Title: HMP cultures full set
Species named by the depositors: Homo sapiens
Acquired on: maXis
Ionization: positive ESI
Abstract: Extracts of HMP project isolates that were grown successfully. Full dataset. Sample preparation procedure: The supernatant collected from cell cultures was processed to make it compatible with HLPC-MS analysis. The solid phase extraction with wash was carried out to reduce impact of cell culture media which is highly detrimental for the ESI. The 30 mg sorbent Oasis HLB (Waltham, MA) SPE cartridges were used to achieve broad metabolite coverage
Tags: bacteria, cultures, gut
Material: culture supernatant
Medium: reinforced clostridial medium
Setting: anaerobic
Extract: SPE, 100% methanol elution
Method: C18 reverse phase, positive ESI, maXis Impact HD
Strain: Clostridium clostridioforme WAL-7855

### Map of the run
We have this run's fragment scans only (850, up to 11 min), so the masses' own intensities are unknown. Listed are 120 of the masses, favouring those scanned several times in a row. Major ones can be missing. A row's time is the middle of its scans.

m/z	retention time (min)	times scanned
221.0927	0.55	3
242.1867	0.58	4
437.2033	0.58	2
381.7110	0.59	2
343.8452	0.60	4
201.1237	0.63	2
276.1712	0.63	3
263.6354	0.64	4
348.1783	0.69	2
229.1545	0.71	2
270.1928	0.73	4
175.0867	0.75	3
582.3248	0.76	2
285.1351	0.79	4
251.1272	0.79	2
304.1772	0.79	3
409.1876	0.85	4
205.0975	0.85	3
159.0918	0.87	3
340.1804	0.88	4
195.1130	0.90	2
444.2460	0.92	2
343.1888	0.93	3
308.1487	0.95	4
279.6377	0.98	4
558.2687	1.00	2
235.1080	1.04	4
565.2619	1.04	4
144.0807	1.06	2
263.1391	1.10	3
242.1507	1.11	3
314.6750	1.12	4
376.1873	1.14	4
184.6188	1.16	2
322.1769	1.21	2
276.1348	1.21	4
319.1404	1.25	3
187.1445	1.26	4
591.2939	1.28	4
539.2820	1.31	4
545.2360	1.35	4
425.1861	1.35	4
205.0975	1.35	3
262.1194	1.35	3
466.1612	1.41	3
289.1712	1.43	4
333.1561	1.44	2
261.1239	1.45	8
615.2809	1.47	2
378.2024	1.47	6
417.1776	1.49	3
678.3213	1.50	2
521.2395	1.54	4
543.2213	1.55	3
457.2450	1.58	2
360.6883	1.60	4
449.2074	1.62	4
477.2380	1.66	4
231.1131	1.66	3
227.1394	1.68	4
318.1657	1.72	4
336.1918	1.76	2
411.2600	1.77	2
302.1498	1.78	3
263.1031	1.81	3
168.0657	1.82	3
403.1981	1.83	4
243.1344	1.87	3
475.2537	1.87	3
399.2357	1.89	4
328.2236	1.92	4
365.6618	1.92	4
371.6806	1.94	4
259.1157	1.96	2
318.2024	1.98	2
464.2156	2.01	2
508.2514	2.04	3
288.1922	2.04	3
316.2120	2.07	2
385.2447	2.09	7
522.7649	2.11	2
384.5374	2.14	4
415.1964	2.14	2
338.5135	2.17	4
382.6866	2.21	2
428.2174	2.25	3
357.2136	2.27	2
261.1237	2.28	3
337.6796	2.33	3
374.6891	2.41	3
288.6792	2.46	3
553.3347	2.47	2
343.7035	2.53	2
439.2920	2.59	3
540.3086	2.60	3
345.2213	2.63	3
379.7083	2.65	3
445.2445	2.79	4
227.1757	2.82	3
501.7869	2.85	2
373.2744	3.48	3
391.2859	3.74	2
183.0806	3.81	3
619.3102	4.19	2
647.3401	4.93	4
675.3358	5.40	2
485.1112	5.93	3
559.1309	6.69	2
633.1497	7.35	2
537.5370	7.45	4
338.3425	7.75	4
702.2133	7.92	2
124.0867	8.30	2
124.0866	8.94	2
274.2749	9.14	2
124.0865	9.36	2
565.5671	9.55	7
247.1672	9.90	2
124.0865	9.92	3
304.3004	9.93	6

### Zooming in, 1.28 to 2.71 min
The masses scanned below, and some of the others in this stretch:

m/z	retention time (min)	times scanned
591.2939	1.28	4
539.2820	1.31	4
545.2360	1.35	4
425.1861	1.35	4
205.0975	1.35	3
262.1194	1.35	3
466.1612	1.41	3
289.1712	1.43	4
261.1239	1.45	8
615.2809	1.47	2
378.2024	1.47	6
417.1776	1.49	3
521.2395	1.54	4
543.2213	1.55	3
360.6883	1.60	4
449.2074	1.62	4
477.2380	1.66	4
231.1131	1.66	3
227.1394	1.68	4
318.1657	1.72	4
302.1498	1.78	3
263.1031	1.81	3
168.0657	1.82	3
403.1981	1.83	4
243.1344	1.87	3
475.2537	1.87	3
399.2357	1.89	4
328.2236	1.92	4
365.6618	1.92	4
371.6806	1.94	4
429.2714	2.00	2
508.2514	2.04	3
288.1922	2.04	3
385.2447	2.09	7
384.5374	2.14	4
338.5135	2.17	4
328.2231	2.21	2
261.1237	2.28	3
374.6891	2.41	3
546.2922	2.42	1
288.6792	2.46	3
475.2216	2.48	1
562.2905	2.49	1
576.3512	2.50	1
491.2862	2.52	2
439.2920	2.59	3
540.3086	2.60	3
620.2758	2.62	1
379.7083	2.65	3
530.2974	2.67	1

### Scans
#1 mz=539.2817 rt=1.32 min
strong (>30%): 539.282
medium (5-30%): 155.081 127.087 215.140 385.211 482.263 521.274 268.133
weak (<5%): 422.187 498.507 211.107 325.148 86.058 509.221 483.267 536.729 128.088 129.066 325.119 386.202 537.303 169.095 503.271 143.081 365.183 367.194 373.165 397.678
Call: Ion C24H39N6O8+, likely [M+H]+ of C24H38N6O8; structure open. (p = 0.93).
Possible structures for C24H38N6O8 [M+H]+ (probability): 0.20 CC(C)C(NC(=O)C1CCCN1C(=O)CNC(=O)C1CC(O)CN1C(=O)C1CCCN1C(=O)CN)C(=O)O (in silico); 0.80 something else
Annotated peaks: 539.282 C24H39N6O8+ precursor; 521.274 C24H37N6O7+ (H2O lost); 482.263 C22H36N5O7+ (C2H3NO lost); 422.187 C18H26N6O6+•; 386.202 C16H28N5O6+; 385.211 C22H29N2O4+; 268.133 C17H18NO2+; 215.140 C13H17N3+•; 211.107 C10H15N2O3+; 155.081 C7H11N2O2+; 143.081 C6H11N2O2+; 129.066 C5H9N2O2+; 127.087 C6H11N2O+

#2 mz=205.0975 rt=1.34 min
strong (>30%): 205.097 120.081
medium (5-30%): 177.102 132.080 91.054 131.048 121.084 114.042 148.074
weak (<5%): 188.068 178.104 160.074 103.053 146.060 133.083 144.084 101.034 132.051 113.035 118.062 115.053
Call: Composition C11H13N2O2+; not identified further. (p = 1.00). Likely class: Carboxylic acids and derivatives.
Annotated peaks: 205.097 C11H13N2O2+ precursor; 177.102 C10H13N2O+ (CO lost); 148.074 C9H10NO+ (C2H3NO lost); 132.080 C9H10N+ (C2H3NO2 lost); 131.048 C9H7O+ (C2H6N2O lost); 91.054 C7H7+

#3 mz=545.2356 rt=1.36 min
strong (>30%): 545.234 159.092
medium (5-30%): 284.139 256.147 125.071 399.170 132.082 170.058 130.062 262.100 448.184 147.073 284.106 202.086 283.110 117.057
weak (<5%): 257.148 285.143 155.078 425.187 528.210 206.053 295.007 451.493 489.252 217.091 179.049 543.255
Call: Ion C25H33N6O8+, likely [M+H]+ of C25H32N6O8; structure open. (p = 0.92).
Possible structures for C25H32N6O8 [M+H]+ (probability): 0.21 NC(=O)CCC(NC(=O)C(CC(=O)O)NC(=O)C(Cc1c[nH]c2ccccc12)NC(=O)C1CCCN1)C(=O)O (in silico); 0.79 something else
Annotated peaks: 545.234 C25H33N6O8+ precursor; 528.210 C25H30N5O8+ (NH3 lost); 425.187 C18H27N5O7+•; 399.170 C23H21N5O2+•; 284.139 C16H18N3O2+; 284.106 C20H14NO+; 283.110 C21H15O+; 217.091 C7H13N4O4+; 202.086 C12H12NO2+; 179.049 C13H7O+; 159.092 C10H11N2+; 125.071 C6H9N2O+; 117.057 C8H7N+•

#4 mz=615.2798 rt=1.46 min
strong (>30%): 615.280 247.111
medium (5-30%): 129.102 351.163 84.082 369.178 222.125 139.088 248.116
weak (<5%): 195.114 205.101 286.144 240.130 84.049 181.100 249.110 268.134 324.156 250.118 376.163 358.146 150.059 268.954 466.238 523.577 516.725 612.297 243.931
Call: Ion C26H43N6O9S+, likely [M+H]+ of C26H42N6O9S; structure open. (p = 0.91). Likely class: Polypeptides.
Possible structures for C26H42N6O9S [M+H]+ (probability): 0.23 CSCCC(NC(=O)C1CCCN1C(=O)C(CCC(=O)O)NC(=O)C(CCCCN)NC(=O)C1CCC(=O)N1)C(=O)O (in silico); 0.77 something else
Annotated peaks: 615.280 C26H43N6O9S+ precursor; 466.238 C23H36N3O5S+; 250.118 C12H16N3O3+; 240.130 C6H18N5O5+; 150.059 C5H12NO2S+; 129.102 C6H13N2O+

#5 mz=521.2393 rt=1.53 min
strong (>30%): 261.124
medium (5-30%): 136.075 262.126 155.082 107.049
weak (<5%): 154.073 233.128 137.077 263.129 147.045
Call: Composition C28H33N4O6+; not identified further. (p = 1.00). Likely class: Carboxylic acids and derivatives.
Annotated peaks: 261.124 C14H17N2O3+; 233.128 C13H17N2O2+; 155.082 C7H11N2O2+; 136.075 C8H10NO+; 107.049 C7H7O+

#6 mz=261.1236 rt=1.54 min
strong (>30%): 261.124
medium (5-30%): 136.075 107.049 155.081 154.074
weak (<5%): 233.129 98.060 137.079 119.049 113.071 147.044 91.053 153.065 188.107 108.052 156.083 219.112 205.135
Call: Tentative: cyclo(tyrosyl-prolyl) (C14H16N2O3, [M+H]+), O=C1C(Cc2ccc(O)cc2)N=C(O)C2CCCN12, or a close isomer.
Annotated peaks: 261.124 C14H17N2O3+ precursor; 233.129 C13H17N2O2+ (CO lost); 188.107 C12H14NO+ (C2H3NO2 lost); 155.081 C7H11N2O2+; 154.074 C7H10N2O2+•; 153.065 C7H9N2O2+; 147.044 C9H7O2+; 136.075 C8H10NO+; 119.049 C8H7O+; 113.071 C5H9N2O+; 107.049 C7H7O+; 98.060 C5H8NO+; 91.053 C7H7+

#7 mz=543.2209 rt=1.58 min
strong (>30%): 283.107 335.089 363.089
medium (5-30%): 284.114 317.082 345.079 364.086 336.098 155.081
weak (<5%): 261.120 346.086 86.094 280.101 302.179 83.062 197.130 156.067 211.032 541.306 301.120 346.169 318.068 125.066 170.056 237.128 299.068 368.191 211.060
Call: Composition C28H32N4NaO6+; not identified further. (p = 0.98). Likely class: Carboxylic acids and derivatives.
Annotated peaks: 345.079 C13H14N4NaO6+; 317.082 C20H13O4+; 155.081 C7H11N2O2+

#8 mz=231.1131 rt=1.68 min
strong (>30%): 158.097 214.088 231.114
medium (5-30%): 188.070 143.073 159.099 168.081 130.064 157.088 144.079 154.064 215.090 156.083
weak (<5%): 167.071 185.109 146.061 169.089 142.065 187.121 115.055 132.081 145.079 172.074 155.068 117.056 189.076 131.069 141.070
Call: [M+H]+, C13H14N2O2, CC1NC(C(=O)O)Cc2c1[nH]c1ccccc21, Tetrahydroharman-3-carboxylic acid [level 2].
Annotated peaks: 231.114 C13H15N2O2+ precursor; 188.070 C11H10NO2+ (C2H5N lost); 187.121 C12H15N2+ (CO2 lost); 172.074 C11H10NO+ (C2H5NO lost); 168.081 C12H10N+ (CH5NO2 lost); 158.097 C11H12N+ (C2H3NO2 lost); 154.064 C11H8N+ (C2H7NO2 lost); 146.061 C9H8NO+ (C4H7NO lost); 143.073 C10H9N+•; 142.065 C10H8N+ (C3H7NO2 lost); 141.070 C11H9+ (C2H6N2O2 lost); 132.081 C9H10N+ (C4H5NO2 lost); 130.064 C9H8N+ indolylmethyl (quinolinium); 115.055 C9H7+

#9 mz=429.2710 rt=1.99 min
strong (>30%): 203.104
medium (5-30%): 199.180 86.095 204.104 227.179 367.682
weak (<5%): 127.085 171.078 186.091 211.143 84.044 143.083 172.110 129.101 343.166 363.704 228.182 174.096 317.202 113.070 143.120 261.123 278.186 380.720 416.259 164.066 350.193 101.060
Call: Ion C20H37N4O6+, likely [M+H]+ of C20H36N4O6; structure open. (p = 0.93).
Annotated peaks: 227.179 C17H23+; 211.143 C11H19N2O2+; 203.104 C8H15N2O4+; 199.180 C11H23N2O+; 186.091 C12H12NO+; 127.085 C6H11N2O+; 86.095 C5H12N+; 84.044 C4H6NO+

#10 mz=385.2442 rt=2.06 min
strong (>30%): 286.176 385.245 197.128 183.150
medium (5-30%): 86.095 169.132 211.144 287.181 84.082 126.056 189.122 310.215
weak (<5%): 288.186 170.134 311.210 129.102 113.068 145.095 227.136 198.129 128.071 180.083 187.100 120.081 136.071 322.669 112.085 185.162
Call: Ion C18H33N4O5+, likely [M+H]+ of C18H32N4O5; structure open. (p = 0.96). Likely class: Polypeptides.
Possible structures for C18H32N4O5 [M+H]+ (probability): 0.15 CC(C)CC(NC(=O)C1CCCN1C(=O)C(N)C(C)C)C(=O)NCC(=O)O (in silico); 0.04 CCC(C)C(NC(=O)C1CCCN1C(=O)C(N)C(C)C)C(=O)NCC(=O)O (in silico); 0.81 something else
Annotated peaks: 385.245 C18H33N4O5+ precursor; 286.176 C13H24N3O4+ (C5H9NO lost); 211.144 C11H19N2O2+; 197.128 C10H17N2O2+; 189.122 C8H17N2O3+; 183.150 C10H19N2O+; 169.132 C9H17N2O+; 129.102 C6H13N2O+; 86.095 C5H12N+

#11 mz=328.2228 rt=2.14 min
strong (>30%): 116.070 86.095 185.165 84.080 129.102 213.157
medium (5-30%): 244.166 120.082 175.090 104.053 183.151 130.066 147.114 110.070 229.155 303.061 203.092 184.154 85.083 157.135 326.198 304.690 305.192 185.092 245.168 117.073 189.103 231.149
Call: Ion C16H30N3O4+, likely [M+H]+ of C16H29N3O4; structure open. (p = 0.95).
Possible structures for C16H29N3O4 [M+H]+ (probability): 0.04 Val-Leu-Pro, CC(C)CC(NC(=O)C(N)C(C)C)C(=O)N1CCCC1C(=O)O; 0.04 Leu-Val-Pro, CC(C)CC(N)C(=O)NC(C(=O)N1CCCC1C(=O)O)C(C)C; 0.03 Val-Ile-Pro, CCC(C)C(NC(=O)C(N)C(C)C)C(=O)N1CCCC1C(=O)O; 0.03 Ile-Val-Pro, CCC(C)C(N)C(=O)NC(C(=O)N1CCCC1C(=O)O)C(C)C; 0.86 something else
Annotated peaks: 244.166 C11H22N3O3+ (C5H8O lost); 231.149 C14H19N2O+; 229.155 C11H21N2O3+ (C5H9NO lost); 185.165 C10H21N2O+; 185.092 C8H13N2O3+; 147.114 C6H15N2O2+; 129.102 C6H13N2O+; 116.070 C5H10NO2+; 86.095 C5H12N+; 84.080 C5H10N+

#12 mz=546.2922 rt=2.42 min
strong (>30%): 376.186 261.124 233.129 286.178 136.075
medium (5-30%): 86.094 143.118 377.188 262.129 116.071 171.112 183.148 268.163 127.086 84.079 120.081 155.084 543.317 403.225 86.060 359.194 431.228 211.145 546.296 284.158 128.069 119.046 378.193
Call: Ion C27H40N5O7+, likely [M+H]+ of C27H39N5O7; structure open. (p = 0.92). Likely class: Polypeptides.
Annotated peaks: 546.296 C27H40N5O7+ precursor; 431.228 C22H31N4O5+; 376.186 C19H26N3O5+; 284.158 C13H22N3O4+; 268.163 C13H22N3O3+; 261.124 C14H17N2O3+; 233.129 C13H17N2O2+; 211.145 C11H19N2O2+; 171.112 C8H15N2O2+; 143.118 C7H15N2O+; 136.075 C8H10NO+; 127.086 C6H11N2O+; 116.071 C5H10NO2+; 86.060 C4H8NO+

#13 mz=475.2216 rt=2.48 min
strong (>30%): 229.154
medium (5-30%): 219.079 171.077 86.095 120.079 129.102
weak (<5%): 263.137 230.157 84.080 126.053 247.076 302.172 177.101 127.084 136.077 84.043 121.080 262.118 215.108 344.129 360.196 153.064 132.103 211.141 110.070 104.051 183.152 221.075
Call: Ion C20H35N4O7S+, likely [M+H]+ of C20H34N4O7S; structure open. (p = 0.94).
Possible structures for C20H34N4O7S [M+H]+ (probability): 0.12 CCC(C)C(NC(=O)C1CCCN1C(=O)C(CCSC)NC(=O)C(N)CC(=O)O)C(=O)O (in silico); 0.04 CSCCC(NC(=O)C(N)CC(=O)O)C(=O)N1CCCC1C(=O)NC(CC(C)C)C(=O)O (in silico); 0.84 something else
Annotated peaks: 263.137 C14H19N2O3+; 229.154 C11H21N2O3+; 171.077 C10H9N3+•; 129.102 C6H13N2O+; 86.095 C5H12N+

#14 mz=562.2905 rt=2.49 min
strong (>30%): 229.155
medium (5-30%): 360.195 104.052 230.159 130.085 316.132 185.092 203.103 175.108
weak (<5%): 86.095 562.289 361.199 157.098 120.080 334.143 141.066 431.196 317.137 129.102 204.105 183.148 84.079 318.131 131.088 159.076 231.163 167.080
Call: Ion C24H44N5O8S+, likely [M+H]+ of C24H43N5O8S; structure open. (p = 0.90).
Annotated peaks: 562.289 C24H44N5O8S+ precursor; 360.195 C16H30N3O4S+; 316.132 C13H22N3O4S+; 229.155 C11H21N2O3+; 203.103 C8H15N2O4+; 185.092 C8H13N2O3+; 175.108 C7H15N2O3+; 130.085 C6H12NO2+; 104.052 C4H10NS+; 86.095 C5H12N+

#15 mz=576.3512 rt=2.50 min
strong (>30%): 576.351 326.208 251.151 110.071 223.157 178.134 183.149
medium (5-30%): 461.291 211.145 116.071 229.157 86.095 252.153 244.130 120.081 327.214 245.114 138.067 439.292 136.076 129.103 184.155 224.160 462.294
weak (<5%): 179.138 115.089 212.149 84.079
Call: Ion C28H46N7O6+, likely [M+H]+ of C28H45N7O6; structure open. (p = 0.97). Likely class: Polypeptides.
Possible structures for C28H45N7O6 [M+H]+ (probability): 0.13 CC(C)CC(NC(=O)C1CCCN1C(=O)C(CC(C)C)NC(=O)C(N)Cc1cnc[nH]1)C(=O)N1CCCC1C(=O)O; 0.04 CCC(C)C(NC(=O)C1CCCN1C(=O)C(NC(=O)C(N)Cc1cnc[nH]1)C(C)CC)C(=O)N1CCCC1C(=O)O (in silico); 0.03 CCC(C)C(NC(=O)C(N)Cc1cnc[nH]1)C(=O)N1CCCC1C(=O)NC(CC(C)C)C(=O)N1CCCC1C(=O)O (in silico); 0.80 something else
Annotated peaks: 576.351 C28H46N7O6+ precursor; 251.151 C12H19N4O2+; 223.157 C13H21NO2+•; 183.149 C10H19N2O+; 178.134 C10H16N3+; 136.076 C8H10NO+; 129.103 C6H13N2O+; 116.071 C5H10NO2+; 110.071 C5H8N3+; 86.095 C5H12N+

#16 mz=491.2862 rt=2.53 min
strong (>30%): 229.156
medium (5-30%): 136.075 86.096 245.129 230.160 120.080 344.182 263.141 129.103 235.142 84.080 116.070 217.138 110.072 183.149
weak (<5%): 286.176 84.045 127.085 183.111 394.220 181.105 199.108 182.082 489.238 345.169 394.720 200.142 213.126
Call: Ion C25H39N4O6+, likely [M+H]+ of C25H38N4O6; structure open. (p = 0.92). Likely class: Carboxylic acids and derivatives.
Possible structures for C25H38N4O6 [M+H]+ (probability): 0.36 tyrosyl-l-valyl-l-prolyl-l-leucine, CC(C)CC(NC(=O)C1CCCN1C(=O)C(NC(=O)C(N)Cc1ccc(O)cc1)C(C)C)C(=O)O; 0.10 CCC(C)C(NC(=O)C1CCCN1C(=O)C(NC(=O)C(N)Cc1ccc(O)cc1)C(C)C)C(=O)O (in silico); 0.54 something else
Annotated peaks: 286.176 C13H24N3O4+; 245.129 C14H17N2O2+; 235.142 C13H19N2O2+; 229.156 C11H21N2O3+; 183.149 C10H19N2O+; 136.075 C8H10NO+; 129.103 C6H13N2O+; 116.070 C5H10NO2+; 110.072 C5H8N3+; 86.096 C5H12N+; 84.080 C5H10N+; 84.045 C4H6NO+

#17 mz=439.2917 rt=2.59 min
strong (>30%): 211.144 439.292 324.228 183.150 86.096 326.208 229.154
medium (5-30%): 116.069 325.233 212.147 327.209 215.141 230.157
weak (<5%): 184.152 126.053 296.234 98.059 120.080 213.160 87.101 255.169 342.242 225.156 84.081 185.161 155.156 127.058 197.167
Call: Ion C22H39N4O5+, likely [M+H]+ of C22H38N4O5; structure open. (p = 0.98). Likely class: Polypeptides.
Possible structures for C22H38N4O5 [M+H]+ (probability): 0.07 CC(C)CC(N)C(=O)N1CCCC1C(=O)NC(CC(C)C)C(=O)N1CCCC1C(=O)O (in silico); 0.04 CCC(C)C(N)C(=O)N1CCCC1C(=O)NC(CC(C)C)C(=O)N1CCCC1C(=O)O (in silico); 0.03 CCC(C)C(NC(=O)C1CCCN1C(=O)C(N)CC(C)C)C(=O)N1CCCC1C(=O)O (in silico); 0.86 something else
Annotated peaks: 439.292 C22H39N4O5+ precursor; 324.228 C17H30N3O3+; 229.154 C11H21N2O3+; 211.144 C11H19N2O2+; 183.150 C10H19N2O+; 116.069 C5H10NO2+; 86.096 C5H12N+

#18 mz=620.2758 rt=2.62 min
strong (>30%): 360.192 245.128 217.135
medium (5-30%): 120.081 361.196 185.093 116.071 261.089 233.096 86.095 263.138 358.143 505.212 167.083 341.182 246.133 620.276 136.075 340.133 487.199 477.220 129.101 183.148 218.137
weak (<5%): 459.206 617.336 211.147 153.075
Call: Ion C29H42N5O8S+, likely [M+H]+ of C29H41N5O8S; structure open. (p = 0.96). Likely class: Polypeptides.
Possible structures for C29H41N5O8S [M+H]+ (probability): 0.23 CSCCC(NC(=O)C(N)CCC(=O)O)C(=O)N1CCCC1C(=O)NC(Cc1ccccc1)C(=O)N1CCCC1C(=O)O (in silico); 0.77 something else
Annotated peaks: 620.276 C29H42N5O8S+ precursor; 358.143 C15H24N3O5S+; 263.138 C14H19N2O3+; 245.128 C14H17N2O2+; 211.147 C16H19+; 185.093 C8H13N2O3+; 183.148 C10H19N2O+; 153.075 C5H13O5+; 136.075 C8H10NO+; 129.101 C6H13N2O+; 116.071 C5H10NO2+; 86.095 C5H12N+

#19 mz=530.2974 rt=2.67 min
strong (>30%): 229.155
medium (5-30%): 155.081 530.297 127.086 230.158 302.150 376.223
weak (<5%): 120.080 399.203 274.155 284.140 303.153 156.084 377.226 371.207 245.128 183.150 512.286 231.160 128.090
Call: Ion C27H40N5O6+, likely [M+H]+ of C27H39N5O6; structure open. (p = 0.98). Likely class: Polypeptides.
Possible structures for C27H39N5O6 [M+H]+ (probability): 0.49 CCC(C)C(NC(=O)C1CCCN1C(=O)C(Cc1ccccc1)NC(=O)C1CCCN1C(=O)CN)C(=O)O; 0.21 CC(C)CC(NC(=O)C1CCCN1C(=O)C(Cc1ccccc1)NC(=O)C1CCCN1C(=O)CN)C(=O)O; 0.30 something else
Annotated peaks: 530.297 C27H40N5O6+ precursor; 229.155 C11H21N2O3+; 155.081 C7H11N2O2+; 127.086 C6H11N2O+

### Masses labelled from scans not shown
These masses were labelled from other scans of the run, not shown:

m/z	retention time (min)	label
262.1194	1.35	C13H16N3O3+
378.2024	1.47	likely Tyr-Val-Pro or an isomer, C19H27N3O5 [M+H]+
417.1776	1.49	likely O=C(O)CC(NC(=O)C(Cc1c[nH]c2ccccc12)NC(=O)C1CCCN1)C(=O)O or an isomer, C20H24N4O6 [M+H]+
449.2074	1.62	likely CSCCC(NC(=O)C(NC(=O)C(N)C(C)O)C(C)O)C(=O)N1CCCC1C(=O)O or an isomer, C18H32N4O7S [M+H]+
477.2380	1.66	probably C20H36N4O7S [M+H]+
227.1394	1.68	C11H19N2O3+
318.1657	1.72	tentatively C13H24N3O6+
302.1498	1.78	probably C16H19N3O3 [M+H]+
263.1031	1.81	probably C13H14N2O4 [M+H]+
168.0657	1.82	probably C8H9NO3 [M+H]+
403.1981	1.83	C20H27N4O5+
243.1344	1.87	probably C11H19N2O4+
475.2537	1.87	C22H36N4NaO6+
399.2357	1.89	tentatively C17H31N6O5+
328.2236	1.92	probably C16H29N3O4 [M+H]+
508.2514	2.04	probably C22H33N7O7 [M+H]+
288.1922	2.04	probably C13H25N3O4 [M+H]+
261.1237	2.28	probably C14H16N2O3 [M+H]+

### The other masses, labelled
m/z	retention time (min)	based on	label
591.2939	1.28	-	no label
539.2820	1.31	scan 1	probably C24H38N6O8 [M+H]+
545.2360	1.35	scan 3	probably C25H32N6O8 [M+H]+
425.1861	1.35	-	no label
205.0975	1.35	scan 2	C11H13N2O2+
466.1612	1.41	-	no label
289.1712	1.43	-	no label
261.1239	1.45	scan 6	tentatively cyclo(tyrosyl-prolyl) or an isomer, C14H16N2O3 [M+H]+
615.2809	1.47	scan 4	probably C26H42N6O9S [M+H]+
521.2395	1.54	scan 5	C28H33N4O6+
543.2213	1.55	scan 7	C28H32N4NaO6+
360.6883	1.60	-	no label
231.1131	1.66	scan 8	putatively Tetrahydroharman-3-carboxylic acid, C13H14N2O2 [M+H]+
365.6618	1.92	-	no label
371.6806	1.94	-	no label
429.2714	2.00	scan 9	probably C20H36N4O6 [M+H]+
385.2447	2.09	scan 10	probably C18H32N4O5 [M+H]+
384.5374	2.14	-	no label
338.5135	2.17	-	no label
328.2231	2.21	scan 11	probably C16H29N3O4 [M+H]+
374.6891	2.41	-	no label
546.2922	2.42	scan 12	probably C27H39N5O7 [M+H]+
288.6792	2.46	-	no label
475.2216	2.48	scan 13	probably C20H34N4O7S [M+H]+
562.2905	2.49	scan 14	probably C24H43N5O8S [M+H]+
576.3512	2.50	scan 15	probably C28H45N7O6 [M+H]+
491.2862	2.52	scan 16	probably C25H38N4O6 [M+H]+
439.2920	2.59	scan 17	probably C22H38N4O5 [M+H]+
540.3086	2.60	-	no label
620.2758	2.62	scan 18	probably C29H41N5O8S [M+H]+
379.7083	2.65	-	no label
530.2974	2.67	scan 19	probably C27H39N5O6 [M+H]+